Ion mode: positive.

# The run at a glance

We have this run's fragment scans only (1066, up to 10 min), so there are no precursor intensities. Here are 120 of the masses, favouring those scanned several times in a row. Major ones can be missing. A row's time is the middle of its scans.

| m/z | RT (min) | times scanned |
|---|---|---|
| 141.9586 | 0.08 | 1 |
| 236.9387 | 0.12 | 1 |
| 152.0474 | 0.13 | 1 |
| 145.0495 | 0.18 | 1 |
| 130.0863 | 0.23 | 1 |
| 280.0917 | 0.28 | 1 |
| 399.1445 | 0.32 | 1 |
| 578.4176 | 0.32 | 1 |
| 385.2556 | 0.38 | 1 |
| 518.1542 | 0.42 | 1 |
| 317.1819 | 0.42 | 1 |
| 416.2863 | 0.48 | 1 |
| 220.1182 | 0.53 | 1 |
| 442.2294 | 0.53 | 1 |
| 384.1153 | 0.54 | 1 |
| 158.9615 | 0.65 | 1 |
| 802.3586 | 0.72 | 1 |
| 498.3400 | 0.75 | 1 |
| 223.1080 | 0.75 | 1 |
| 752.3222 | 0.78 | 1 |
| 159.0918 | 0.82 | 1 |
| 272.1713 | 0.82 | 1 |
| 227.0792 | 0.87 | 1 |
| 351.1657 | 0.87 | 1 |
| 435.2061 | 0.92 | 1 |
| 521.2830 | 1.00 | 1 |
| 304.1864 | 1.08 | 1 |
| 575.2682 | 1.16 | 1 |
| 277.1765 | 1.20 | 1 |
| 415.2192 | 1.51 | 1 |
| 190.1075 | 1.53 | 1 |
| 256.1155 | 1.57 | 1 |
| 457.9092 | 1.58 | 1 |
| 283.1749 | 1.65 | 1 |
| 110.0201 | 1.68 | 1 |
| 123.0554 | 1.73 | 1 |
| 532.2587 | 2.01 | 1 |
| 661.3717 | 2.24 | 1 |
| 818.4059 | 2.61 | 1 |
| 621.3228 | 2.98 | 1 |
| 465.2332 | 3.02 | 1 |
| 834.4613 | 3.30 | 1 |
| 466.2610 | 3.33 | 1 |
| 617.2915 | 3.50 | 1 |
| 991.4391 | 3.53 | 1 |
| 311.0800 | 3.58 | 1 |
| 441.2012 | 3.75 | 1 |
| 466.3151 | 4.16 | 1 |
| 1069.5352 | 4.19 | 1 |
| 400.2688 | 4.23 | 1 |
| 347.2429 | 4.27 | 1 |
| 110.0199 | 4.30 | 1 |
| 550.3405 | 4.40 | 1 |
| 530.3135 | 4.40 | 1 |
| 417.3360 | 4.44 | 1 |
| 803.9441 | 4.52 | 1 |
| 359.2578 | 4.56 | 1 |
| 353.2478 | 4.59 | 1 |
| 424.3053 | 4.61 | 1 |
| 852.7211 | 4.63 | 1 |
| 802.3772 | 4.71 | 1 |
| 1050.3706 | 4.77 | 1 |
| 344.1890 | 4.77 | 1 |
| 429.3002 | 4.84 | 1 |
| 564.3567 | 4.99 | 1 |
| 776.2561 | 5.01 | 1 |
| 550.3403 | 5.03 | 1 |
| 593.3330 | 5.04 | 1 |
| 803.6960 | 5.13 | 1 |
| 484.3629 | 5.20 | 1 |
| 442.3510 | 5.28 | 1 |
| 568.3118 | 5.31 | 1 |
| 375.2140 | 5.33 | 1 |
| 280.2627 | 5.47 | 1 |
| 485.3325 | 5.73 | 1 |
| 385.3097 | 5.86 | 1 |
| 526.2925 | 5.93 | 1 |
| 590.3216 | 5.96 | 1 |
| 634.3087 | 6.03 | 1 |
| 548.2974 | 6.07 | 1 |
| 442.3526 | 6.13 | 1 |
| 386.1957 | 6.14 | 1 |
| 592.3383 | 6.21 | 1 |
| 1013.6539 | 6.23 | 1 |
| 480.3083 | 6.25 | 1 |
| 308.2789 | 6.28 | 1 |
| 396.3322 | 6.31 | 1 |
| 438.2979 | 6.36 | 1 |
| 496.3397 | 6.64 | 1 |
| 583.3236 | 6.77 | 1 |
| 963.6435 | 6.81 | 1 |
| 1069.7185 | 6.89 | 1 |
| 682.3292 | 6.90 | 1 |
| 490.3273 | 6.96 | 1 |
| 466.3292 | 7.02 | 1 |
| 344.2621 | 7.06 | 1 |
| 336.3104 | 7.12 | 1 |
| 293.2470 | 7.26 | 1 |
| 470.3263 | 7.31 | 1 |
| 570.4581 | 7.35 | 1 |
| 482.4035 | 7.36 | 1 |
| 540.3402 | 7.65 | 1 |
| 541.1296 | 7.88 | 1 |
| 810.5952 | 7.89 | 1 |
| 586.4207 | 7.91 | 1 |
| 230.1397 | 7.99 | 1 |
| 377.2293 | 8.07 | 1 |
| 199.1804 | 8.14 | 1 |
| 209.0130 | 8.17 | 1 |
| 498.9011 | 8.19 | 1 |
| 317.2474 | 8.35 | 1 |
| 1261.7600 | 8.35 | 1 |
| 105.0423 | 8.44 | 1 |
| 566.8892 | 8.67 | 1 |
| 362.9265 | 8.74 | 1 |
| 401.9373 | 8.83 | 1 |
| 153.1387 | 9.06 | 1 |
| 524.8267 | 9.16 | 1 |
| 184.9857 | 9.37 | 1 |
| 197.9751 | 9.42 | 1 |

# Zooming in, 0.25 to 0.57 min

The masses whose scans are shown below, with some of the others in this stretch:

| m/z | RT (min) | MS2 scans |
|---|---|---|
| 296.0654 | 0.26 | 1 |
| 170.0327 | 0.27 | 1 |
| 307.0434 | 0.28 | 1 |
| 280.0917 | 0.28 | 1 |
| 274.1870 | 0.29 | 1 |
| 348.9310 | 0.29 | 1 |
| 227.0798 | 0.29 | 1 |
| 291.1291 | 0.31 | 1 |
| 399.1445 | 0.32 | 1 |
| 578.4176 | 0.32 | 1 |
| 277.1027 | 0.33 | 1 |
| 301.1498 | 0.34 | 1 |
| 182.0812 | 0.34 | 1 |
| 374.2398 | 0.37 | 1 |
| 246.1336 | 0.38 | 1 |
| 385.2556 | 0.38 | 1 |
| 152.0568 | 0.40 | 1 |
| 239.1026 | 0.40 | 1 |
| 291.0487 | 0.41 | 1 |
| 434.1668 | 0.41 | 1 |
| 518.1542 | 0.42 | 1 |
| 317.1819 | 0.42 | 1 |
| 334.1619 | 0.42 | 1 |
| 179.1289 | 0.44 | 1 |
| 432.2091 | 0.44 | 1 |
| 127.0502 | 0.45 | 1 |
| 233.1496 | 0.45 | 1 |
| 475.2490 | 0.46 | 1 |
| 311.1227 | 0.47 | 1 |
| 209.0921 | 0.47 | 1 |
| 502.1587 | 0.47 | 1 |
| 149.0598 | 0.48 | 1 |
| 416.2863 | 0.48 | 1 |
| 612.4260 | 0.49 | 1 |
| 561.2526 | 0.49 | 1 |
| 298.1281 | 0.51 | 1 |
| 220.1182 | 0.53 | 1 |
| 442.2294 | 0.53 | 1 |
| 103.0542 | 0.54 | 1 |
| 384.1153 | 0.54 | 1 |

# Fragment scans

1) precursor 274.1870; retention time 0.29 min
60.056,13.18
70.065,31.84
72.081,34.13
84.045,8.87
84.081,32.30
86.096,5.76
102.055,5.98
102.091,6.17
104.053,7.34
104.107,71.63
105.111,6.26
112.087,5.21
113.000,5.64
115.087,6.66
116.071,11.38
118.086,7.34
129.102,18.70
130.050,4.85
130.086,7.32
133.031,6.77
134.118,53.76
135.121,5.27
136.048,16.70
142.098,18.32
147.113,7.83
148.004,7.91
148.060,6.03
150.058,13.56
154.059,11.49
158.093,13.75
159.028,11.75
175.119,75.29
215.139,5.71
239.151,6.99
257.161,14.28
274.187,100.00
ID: Ion C11H24N5O3+, likely [M+H]+ of C11H23N5O3; structure open. Estimated probability 0.77. Likely class: Carboxylic acids and derivatives.
Peak formulas, by exact mass: 70.065: C4H8N+; 72.081: C4H10N+; 84.045: C4H6NO+; 84.081: C5H10N+; 86.096: C5H12N+; 102.055: C4H8NO2+; 102.091: C5H12NO+; 104.107: C5H14NO+; 112.087: C5H10N3+; 115.087: C5H11N2O+; 116.071: C5H10NO2+; 118.086: C5H12NO2+; 129.102: C6H13N2O+; 130.050: C5H8NO3+; 130.086: C6H12NO2+; 134.118: C6H16NO2+; 142.098: C6H12N3O+; 147.113: C6H15N2O2+; 158.093: C6H12N3O2+; 175.119: C6H15N4O2+ (C5H9NO lost); 215.139: C10H19N2O3+ (CH5N3 lost); 239.151: C11H19N4O2+ (H2O + NH3 lost); 257.161: C11H21N4O3+ (NH3 lost); 274.187: C11H24N5O3+ precursor

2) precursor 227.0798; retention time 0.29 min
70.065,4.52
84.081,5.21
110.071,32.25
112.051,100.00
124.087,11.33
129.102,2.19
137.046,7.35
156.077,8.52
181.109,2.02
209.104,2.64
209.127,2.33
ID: Fragments with one fitting formula: 124.087 C6H10N3+, 110.071 C5H8N3+, 84.081 C5H10N+. Often a marker: 110.071 (histidine immonium); isomers are possible. Formula: undetermined. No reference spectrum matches.

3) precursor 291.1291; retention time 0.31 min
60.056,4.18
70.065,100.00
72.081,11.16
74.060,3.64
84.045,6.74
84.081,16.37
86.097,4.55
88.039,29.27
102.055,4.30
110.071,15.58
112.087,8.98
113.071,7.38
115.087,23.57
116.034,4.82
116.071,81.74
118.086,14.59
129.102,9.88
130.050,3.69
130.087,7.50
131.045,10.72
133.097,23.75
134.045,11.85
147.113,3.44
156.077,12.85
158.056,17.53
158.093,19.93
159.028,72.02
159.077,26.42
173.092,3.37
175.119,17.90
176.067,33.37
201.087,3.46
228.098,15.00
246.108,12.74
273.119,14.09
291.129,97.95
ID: [M+H]+ of C10H18N4O6: Argininosuccinic acid, N=C(NCCCC(N)C(=O)O)NC(CC(=O)O)C(=O)O. Estimated probability 0.96. Likely class: Carboxylic acids and derivatives.
Chance of each structure for C10H18N4O6 [M+H]+: Argininosuccinic acid, N=C(NCCCC(N)C(=O)O)NC(CC(=O)O)C(=O)O 0.96; not listed 0.04
Peak formulas, by exact mass: 70.065: C4H8N+; 72.081: C4H10N+; 84.045: C4H6NO+; 84.081: C5H10N+; 86.097: C5H12N+; 88.039: C3H6NO2+; 102.055: C4H8NO2+; 110.071: C5H8N3+; 112.087: C5H10N3+; 113.071: C5H9N2O+; 115.087: C5H11N2O+; 116.034: C4H6NO3+; 116.071: C5H10NO2+; 118.086: C5H12NO2+; 129.102: C6H13N2O+; 130.087: C6H12NO2+; 131.045: C4H7N2O3+; 133.097: C5H13N2O2+; 134.045: C4H8NO4+; 156.077: C6H10N3O2+; 158.056: C5H8N3O3+; 158.093: C6H12N3O2+; 159.077: C6H11N2O3+; 175.119: C6H15N4O2+; 176.067: C5H10N3O4+; 228.098: C9H14N3O4+ (CH5NO2 lost); 246.108: C9H16N3O5+ (CH3NO lost); 273.119: C10H17N4O5+ (H2O lost); 291.129: C10H19N4O6+ precursor

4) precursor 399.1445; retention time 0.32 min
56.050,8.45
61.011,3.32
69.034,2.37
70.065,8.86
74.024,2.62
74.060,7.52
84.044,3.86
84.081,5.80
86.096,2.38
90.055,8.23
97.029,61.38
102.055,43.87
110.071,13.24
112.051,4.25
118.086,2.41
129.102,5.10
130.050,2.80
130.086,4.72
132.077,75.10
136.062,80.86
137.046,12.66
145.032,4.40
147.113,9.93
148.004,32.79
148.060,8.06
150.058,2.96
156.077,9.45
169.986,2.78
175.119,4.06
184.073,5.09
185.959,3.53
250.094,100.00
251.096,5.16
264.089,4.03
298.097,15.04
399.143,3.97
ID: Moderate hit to S-adenosyl-L-methionine, C[S+](CCC(N)C(=O)[O-])CC1OC(n2cnc3c(N)ncnc32)C(O)C1O; C15H22N6O5S as [M+H]+. The formula is firmer than the structure. Compound class: 5-deoxyribonucleosides.
Peak formulas, by exact mass: 56.050: C3H6N+; 61.011: C2H5S+; 69.034: C4H5O+; 74.024: C2H4NO2+; 74.060: C3H8NO+; 84.044: C4H6NO+; 97.029: C5H5O2+; 102.055: C4H8NO2+; 136.062: C5H6N5+; 145.032: C6H9O2S+; 250.094: C10H12N5O3+; 264.089: C10H18NO5S+; 298.097: C11H16N5O3S+; 399.143: C15H23N6O5S+ precursor

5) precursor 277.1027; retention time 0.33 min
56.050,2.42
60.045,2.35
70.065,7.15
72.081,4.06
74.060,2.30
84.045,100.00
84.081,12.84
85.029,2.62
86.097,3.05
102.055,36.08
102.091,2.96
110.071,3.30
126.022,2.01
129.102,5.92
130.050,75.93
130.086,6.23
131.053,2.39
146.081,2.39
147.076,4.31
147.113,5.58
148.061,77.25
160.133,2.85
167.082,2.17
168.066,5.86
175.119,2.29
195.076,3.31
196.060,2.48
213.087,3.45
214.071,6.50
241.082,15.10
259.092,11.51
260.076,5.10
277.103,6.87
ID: [M+H]+ of .gamma.-Glutamyl-L-glutamic Acid (C10H16N2O7); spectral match. O=C(CCC(N)C(=O)O)NC(CCC(=O)O)C(=O)O Isomers are not excluded.
Peak formulas, by exact mass: 56.050: C3H6N+; 70.065: C4H8N+; 84.045: C4H6NO+; 84.081: C5H10N+; 85.029: C4H5O2+; 102.055: C4H8NO2+; 130.050: C5H8NO3+; 130.086: C6H12NO2+; 147.076: C5H11N2O3+; 148.061: C5H10NO4+; 168.066: C8H10NO3+; 196.060: C9H10NO4+; 214.071: C9H12NO5+ (CH5NO2 lost); 241.082: C10H13N2O5+ (2 H2O lost); 259.092: C10H15N2O6+ (H2O lost); 260.076: C10H14NO7+ (NH3 lost); 277.103: C10H17N2O7+ precursor

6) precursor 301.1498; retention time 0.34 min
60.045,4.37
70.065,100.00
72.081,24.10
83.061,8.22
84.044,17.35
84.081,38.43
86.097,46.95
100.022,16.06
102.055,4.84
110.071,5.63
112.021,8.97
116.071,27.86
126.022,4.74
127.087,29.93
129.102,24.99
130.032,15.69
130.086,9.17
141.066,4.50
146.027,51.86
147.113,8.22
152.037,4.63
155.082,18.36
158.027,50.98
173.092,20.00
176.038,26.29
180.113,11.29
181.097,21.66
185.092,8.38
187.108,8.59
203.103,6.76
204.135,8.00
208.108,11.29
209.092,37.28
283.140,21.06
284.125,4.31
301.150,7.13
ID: Ion C12H21N4O5+, likely [M+H]+ of C12H20N4O5; structure open. A better scan would help confirm this. Estimated probability 0.86.
Peak formulas, by exact mass: 60.045: C2H6NO+; 70.065: C4H8N+; 72.081: C4H10N+; 83.061: C4H7N2+; 84.044: C4H6NO+; 84.081: C5H10N+; 86.097: C5H12N+; 102.055: C4H8NO2+; 110.071: C5H8N3+; 116.071: C5H10NO2+; 127.087: C6H11N2O+; 129.102: C6H13N2O+; 130.086: C6H12NO2+; 141.066: C6H9N2O2+; 147.113: C6H15N2O2+; 155.082: C7H11N2O2+; 173.092: C7H13N2O3+; 180.113: C9H14N3O+; 181.097: C9H13N2O2+; 185.092: C8H13N2O3+; 187.108: C8H15N2O3+; 203.103: C8H15N2O4+ (C4H6N2O lost); 204.135: C8H18N3O3+ (C4H3NO2 lost); 208.108: C10H14N3O2+ (C2H7NO3 lost); 209.092: C10H13N2O3+ (C2H8N2O2 lost); 283.140: C12H19N4O4+ (H2O lost); 284.125: C12H18N3O5+ (NH3 lost); 301.150: C12H21N4O5+ precursor

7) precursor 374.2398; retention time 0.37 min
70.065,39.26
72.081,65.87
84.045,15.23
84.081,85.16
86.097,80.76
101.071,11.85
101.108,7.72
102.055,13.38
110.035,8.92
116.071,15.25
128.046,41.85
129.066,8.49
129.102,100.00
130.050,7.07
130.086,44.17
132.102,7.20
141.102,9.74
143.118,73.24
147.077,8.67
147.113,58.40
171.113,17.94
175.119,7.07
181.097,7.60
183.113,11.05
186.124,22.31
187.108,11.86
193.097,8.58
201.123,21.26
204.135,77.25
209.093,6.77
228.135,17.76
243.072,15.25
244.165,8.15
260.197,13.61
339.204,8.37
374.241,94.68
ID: Ion C16H32N5O5+, likely [M+H]+ of C16H31N5O5; structure open. Estimated probability 0.96.
Chance of each structure for C16H31N5O5 [M+H]+: CC(C)CC(NC(=O)CN)C(=O)NCC(=O)NC(CCCCN)C(=O)O (in silico) 0.19; not listed 0.81
Peak formulas, by exact mass: 70.065: C4H8N+; 72.081: C4H10N+; 84.045: C4H6NO+; 84.081: C5H10N+; 86.097: C5H12N+; 101.071: C4H9N2O+; 101.108: C5H13N2+; 102.055: C4H8NO2+; 110.035: C4H4N3O+; 116.071: C5H10NO2+; 128.046: C4H6N3O2+; 129.066: C5H9N2O2+; 129.102: C6H13N2O+; 130.086: C6H12NO2+; 132.102: C6H14NO2+; 141.102: C7H13N2O+; 143.118: C7H15N2O+; 147.077: C5H11N2O3+; 147.113: C6H15N2O2+; 171.113: C8H15N2O2+; 175.119: C6H15N4O2+; 181.097: C9H13N2O2+; 183.113: C9H15N2O2+; 186.124: C8H16N3O2+; 187.108: C8H15N2O3+; 193.097: C10H13N2O2+; 201.123: C9H17N2O3+; 204.135: C8H18N3O3+; 228.135: C10H18N3O3+; 244.165: C11H22N3O3+; 260.197: C12H26N3O3+; 339.204: C16H27N4O4+ (H2O + NH3 lost); 374.241: C16H32N5O5+ precursor

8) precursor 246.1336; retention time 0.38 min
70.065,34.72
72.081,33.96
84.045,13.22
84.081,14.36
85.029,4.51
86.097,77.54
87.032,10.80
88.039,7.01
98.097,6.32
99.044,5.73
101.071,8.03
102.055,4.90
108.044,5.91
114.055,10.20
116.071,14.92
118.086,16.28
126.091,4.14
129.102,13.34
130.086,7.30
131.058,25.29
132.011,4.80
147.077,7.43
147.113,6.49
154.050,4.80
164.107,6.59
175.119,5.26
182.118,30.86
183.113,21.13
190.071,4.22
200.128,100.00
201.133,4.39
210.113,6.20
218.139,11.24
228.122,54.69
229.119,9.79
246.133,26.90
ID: Ion formula C11H20NO5+; adduct and structure open. Estimated probability 0.99. Likely class: Carboxylic acids and derivatives.
Peak formulas, by exact mass: 70.065: C4H8N+; 72.081: C4H10N+; 84.045: C4H6NO+; 84.081: C5H10N+; 85.029: C4H5O2+; 86.097: C5H12N+; 88.039: C3H6NO2+; 98.097: C6H12N+; 99.044: C5H7O2+; 102.055: C4H8NO2+; 108.044: C6H6NO+; 114.055: C5H8NO2+; 116.071: C5H10NO2+; 118.086: C5H12NO2+; 126.091: C7H12NO+; 130.086: C6H12NO2+; 164.107: C10H14NO+; 182.118: C10H16NO2+ (CH2O2 + H2O lost); 190.071: C7H12NO5+ (C4H8 lost); 200.128: C10H18NO3+ (CH2O2 lost); 210.113: C11H16NO3+ (2 H2O lost); 218.139: C10H20NO4+ (CO lost); 228.122: C11H18NO4+ (H2O lost); 246.133: C11H20NO5+ precursor

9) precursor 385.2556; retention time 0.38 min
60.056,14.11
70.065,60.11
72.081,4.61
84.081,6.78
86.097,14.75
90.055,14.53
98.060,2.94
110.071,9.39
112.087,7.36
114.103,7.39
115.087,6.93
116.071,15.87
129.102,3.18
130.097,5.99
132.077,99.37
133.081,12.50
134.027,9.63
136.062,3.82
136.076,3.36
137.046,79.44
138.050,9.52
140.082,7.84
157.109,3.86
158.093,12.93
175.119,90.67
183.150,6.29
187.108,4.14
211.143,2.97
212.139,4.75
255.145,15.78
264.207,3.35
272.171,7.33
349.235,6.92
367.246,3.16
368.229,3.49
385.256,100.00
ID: Ion C17H33N6O4+, likely [M+H]+ of C17H32N6O4; structure open. Estimated probability 0.99. Likely class: Polypeptides.
Chance of each structure for C17H32N6O4 [M+H]+: leucylprolylarginine, CC(C)CC(N)C(=O)N1CCCC1C(=O)NC(CCCN=C(N)N)C(=O)O 0.46; Ile-Pro-Arg, CCC(C)C(N)C(=O)N1CCCC1C(=O)NC(CCCN=C(N)N)C(=O)O 0.10; not listed 0.44
Peak formulas, by exact mass: 70.065: C4H8N+; 72.081: C4H10N+; 84.081: C5H10N+; 86.097: C5H12N+; 90.055: C3H8NO2+; 110.071: C5H8N3+; 112.087: C5H10N3+; 114.103: C5H12N3+; 115.087: C5H11N2O+; 116.071: C5H10NO2+; 130.097: C5H12N3O+; 132.077: C4H10N3O2+; 137.046: C5H5N4O+; 140.082: C6H10N3O+; 158.093: C6H12N3O2+; 175.119: C6H15N4O2+; 183.150: C10H19N2O+; 187.108: C8H15N2O3+; 212.139: C10H18N3O2+; 255.145: C11H19N4O3+; 272.171: C11H22N5O3+; 349.235: C17H29N6O2+ (2 H2O lost); 385.256: C17H33N6O4+ precursor

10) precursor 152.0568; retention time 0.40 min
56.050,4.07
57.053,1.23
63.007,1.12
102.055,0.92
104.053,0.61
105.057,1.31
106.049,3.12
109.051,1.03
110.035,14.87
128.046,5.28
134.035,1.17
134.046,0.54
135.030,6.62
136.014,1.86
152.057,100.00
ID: Ion formula C5H6N5O+; adduct and structure open. Estimated probability 1.00. Likely class: Imidazopyrimidines.
Peak formulas, by exact mass: 56.050: C3H6N+ (C2N4O lost); 109.051: C4H5N4+ (HNCO lost); 110.035: C4H4N3O+ (CH2N2 lost); 135.030: C5H3N4O+ (NH3 lost); 152.057: C5H6N5O+ precursor

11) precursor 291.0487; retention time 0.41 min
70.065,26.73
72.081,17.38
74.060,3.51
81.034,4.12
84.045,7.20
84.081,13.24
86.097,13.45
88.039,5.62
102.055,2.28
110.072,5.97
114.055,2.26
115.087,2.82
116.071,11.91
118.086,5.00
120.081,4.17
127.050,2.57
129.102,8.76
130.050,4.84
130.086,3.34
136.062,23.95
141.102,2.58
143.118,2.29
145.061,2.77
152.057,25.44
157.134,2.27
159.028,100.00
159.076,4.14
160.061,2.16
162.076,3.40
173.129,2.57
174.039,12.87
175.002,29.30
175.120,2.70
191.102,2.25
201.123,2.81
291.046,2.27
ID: Fragments with one fitting formula: 136.062 C5H6N5+, 116.071 C5H10NO2+, 110.072 C5H8N3+, 88.039 C3H6NO2+, 86.097 C5H12N+, 84.081 C5H10N+, 84.045 C4H6NO+, 72.081 C4H10N+, 70.065 C4H8N+. Often a marker: 136.062 (protonated adenine), 70.065 (proline immonium); isomers are possible. Tentative formulas, best first: C8H12N4O6P+, score 0.19. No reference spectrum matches.

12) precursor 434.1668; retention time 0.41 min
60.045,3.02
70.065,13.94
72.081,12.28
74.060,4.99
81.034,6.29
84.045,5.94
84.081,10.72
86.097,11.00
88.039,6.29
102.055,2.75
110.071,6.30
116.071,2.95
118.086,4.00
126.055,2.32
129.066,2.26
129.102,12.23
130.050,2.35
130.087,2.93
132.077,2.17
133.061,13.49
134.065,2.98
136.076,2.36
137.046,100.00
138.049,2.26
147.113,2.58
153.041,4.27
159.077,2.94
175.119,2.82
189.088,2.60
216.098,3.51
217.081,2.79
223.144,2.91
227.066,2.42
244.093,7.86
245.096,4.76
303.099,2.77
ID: Tentative formulas, best first: C19H24N5O7+, score 0.53. Top candidate: [M+H]+ of C19H23N5O7. Assuming C19H24N5O7+: fragments: 244.093 C9H14N3O5+, 153.041 C5H5N4O2+, 137.046 C5H5N4O+, 133.061 C4H9N2O3+, 129.102 C6H13N2O+, 118.086 C5H12NO2+, 110.071 C5H8N3+, 88.039 C3H6NO2+, 86.097 C5H12N+, 84.081 C5H10N+, 84.045 C4H6NO+, 81.034 C5H5O+, 74.060 C3H8NO+, 72.081 C4H10N+, 70.065 C4H8N+. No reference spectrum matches.

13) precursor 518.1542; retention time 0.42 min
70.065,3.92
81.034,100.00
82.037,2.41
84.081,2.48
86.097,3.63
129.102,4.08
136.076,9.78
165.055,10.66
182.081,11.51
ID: Fragments with one fitting formula: 136.076 C8H10NO+, 81.034 C5H5O+. Formula: undetermined. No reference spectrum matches.

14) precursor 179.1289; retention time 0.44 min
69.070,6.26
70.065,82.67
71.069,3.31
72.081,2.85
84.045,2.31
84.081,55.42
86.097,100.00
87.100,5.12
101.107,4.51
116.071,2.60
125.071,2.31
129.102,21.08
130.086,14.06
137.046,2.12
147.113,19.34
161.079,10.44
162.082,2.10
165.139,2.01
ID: Best ion formula, uncertain: C9H15N4+. This spectrum alone may not be enough to confirm it. Estimated probability 0.74.
Peak formulas, by exact mass: 69.070: C5H9+; 70.065: C4H8N+; 84.081: C5H10N+ (C4H5N3 lost); 86.097: C5H12N+ (C4H3N3 lost); 101.107: C5H13N2+ (C4H2N2 lost)

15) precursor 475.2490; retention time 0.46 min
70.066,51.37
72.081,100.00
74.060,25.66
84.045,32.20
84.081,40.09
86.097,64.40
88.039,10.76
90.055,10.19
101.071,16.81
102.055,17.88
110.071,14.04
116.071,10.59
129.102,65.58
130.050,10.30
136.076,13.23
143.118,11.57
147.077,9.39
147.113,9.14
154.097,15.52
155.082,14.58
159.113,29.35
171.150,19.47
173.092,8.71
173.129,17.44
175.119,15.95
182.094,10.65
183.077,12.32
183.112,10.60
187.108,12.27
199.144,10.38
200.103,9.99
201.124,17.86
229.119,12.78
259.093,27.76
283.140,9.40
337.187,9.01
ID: Ion C19H35N6O8+, likely [M+H]+ of C19H34N6O8; structure open. A better scan would help confirm this. Estimated probability 0.72.
Chance of each structure for C19H34N6O8 [M+H]+: CC(NC(=O)C(N)CCC(N)=O)C(=O)NC(C(=O)NC(C(=O)NCC(=O)O)C(C)C)C(C)O 0.34; not listed 0.66
Peak formulas, by exact mass: 70.066: C4H8N+; 72.081: C4H10N+; 74.060: C3H8NO+; 84.045: C4H6NO+; 84.081: C5H10N+; 86.097: C5H12N+; 88.039: C3H6NO2+; 90.055: C3H8NO2+; 101.071: C4H9N2O+; 102.055: C4H8NO2+; 110.071: C5H8N3+; 116.071: C5H10NO2+; 129.102: C6H13N2O+; 130.050: C5H8NO3+; 136.076: C8H10NO+; 143.118: C7H15N2O+; 147.077: C5H11N2O3+; 147.113: C6H15N2O2+; 154.097: C7H12N3O+; 155.082: C7H11N2O2+; 159.113: C7H15N2O2+; 171.150: C9H19N2O+; 173.092: C7H13N2O3+; 173.129: C8H17N2O2+; 175.119: C6H15N4O2+; 182.094: C10H14O3+•; 183.077: C8H11N2O3+; 183.112: C7H13N5O+•; 187.108: C8H15N2O3+; 199.144: C10H19N2O2+; 200.103: C8H14N3O3+; 201.124: C9H17N2O3+; 259.093: C10H15N2O6+; 283.140: C12H19N4O4+

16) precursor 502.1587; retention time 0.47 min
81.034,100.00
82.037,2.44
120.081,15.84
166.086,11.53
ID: Fragments with one fitting formula: 120.081 C8H10N+, 81.034 C5H5O+. Often a marker: 120.081 (phenylalanine immonium); isomers are possible. Tentative formulas, best first: C20H29N3O10P+, score 0.48; C25H25N3NaO7+, score 0.34. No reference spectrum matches.

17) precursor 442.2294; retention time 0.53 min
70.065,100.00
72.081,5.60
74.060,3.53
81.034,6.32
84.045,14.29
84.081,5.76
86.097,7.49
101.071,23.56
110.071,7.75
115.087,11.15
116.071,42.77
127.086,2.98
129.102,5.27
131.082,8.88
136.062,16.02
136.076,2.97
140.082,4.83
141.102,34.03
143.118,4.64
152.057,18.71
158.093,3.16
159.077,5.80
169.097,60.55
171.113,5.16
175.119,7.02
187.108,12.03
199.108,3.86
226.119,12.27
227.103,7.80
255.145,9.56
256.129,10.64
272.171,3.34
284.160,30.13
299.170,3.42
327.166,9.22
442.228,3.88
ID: Ion C19H32N5O7+, likely [M+H]+ of C19H31N5O7; structure open. Estimated probability 0.89. Likely class: Polypeptides.
Peak formulas, by exact mass: 70.065: C4H8N+; 72.081: C4H10N+; 81.034: C5H5O+; 84.045: C4H6NO+; 84.081: C5H10N+; 86.097: C5H12N+; 101.071: C4H9N2O+; 110.071: C5H8N3+; 115.087: C5H11N2O+; 116.071: C5H10NO2+; 129.102: C6H13N2O+; 131.082: C5H11N2O2+; 136.062: C5H6N5+; 140.082: C6H10N3O+; 141.102: C7H13N2O+; 143.118: C7H15N2O+; 152.057: C5H6N5O+; 159.077: C6H11N2O3+; 169.097: C8H13N2O2+; 171.113: C8H15N2O2+; 175.119: C6H15N4O2+; 187.108: C8H15N2O3+; 226.119: C10H16N3O3+; 227.103: C10H15N2O4+; 255.145: C11H19N4O3+; 256.129: C11H18N3O4+; 284.160: C13H22N3O4+; 327.166: C14H23N4O5+; 442.228: C19H32N5O7+ precursor

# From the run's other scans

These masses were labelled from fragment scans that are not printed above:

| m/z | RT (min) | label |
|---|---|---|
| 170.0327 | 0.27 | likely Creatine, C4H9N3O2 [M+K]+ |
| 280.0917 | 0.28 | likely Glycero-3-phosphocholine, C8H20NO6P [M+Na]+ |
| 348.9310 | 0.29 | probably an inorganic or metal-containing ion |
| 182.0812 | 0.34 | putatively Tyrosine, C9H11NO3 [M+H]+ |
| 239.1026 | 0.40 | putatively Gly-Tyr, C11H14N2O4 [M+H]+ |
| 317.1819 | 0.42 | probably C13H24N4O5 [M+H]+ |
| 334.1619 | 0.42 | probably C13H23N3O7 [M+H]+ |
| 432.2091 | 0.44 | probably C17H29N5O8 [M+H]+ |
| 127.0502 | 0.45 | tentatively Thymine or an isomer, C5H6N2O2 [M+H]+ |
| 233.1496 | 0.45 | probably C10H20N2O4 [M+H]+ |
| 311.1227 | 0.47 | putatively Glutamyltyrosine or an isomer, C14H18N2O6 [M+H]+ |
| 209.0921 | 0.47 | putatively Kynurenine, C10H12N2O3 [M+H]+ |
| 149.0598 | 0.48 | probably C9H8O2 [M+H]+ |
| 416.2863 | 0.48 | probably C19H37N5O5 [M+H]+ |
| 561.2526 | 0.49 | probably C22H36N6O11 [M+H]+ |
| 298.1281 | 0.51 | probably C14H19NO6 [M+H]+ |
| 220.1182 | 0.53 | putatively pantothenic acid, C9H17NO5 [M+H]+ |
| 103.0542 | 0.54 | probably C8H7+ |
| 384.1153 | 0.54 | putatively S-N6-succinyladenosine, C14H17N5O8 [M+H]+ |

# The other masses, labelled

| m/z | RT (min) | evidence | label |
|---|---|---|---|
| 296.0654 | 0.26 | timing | probably [M+K]+ of the molecule that gives 280.0917 (likely Glycero-3-phosphocholine) |
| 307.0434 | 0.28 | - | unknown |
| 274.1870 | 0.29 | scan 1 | probably C11H23N5O3 [M+H]+ |
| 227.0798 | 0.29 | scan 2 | unknown |
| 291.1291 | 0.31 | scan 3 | Argininosuccinic acid, C10H18N4O6 [M+H]+ |
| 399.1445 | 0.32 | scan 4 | tentatively S-adenosyl-L-methionine or an isomer, C15H22N6O5S [M+H]+ |
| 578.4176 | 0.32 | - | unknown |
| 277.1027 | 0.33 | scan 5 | putatively .gamma.-Glutamyl-L-glutamic Acid, C10H16N2O7 [M+H]+ |
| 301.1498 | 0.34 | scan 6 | probably C12H20N4O5 [M+H]+ |
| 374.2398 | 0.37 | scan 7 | probably C16H31N5O5 [M+H]+ |
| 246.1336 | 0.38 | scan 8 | C11H20NO5+ |
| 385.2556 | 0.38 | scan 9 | probably C17H32N6O4 [M+H]+ |
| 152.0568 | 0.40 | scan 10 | C5H6N5O+ |
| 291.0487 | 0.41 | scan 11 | unknown |
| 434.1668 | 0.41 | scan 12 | unknown |
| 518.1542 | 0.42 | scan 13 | unknown |
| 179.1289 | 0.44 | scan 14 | tentatively C9H15N4+ |
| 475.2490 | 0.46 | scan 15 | probably C19H34N6O8 [M+H]+ |
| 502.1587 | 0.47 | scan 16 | unknown |
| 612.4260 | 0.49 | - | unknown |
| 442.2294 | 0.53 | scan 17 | probably C19H31N5O7 [M+H]+ |

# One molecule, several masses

- At 0.28 min, 2 masses probably come from one molecule, likely Glycero-3-phosphocholine (C8H20NO6P): 280.0917 [M+Na]+ and 296.0654 [M+K]+.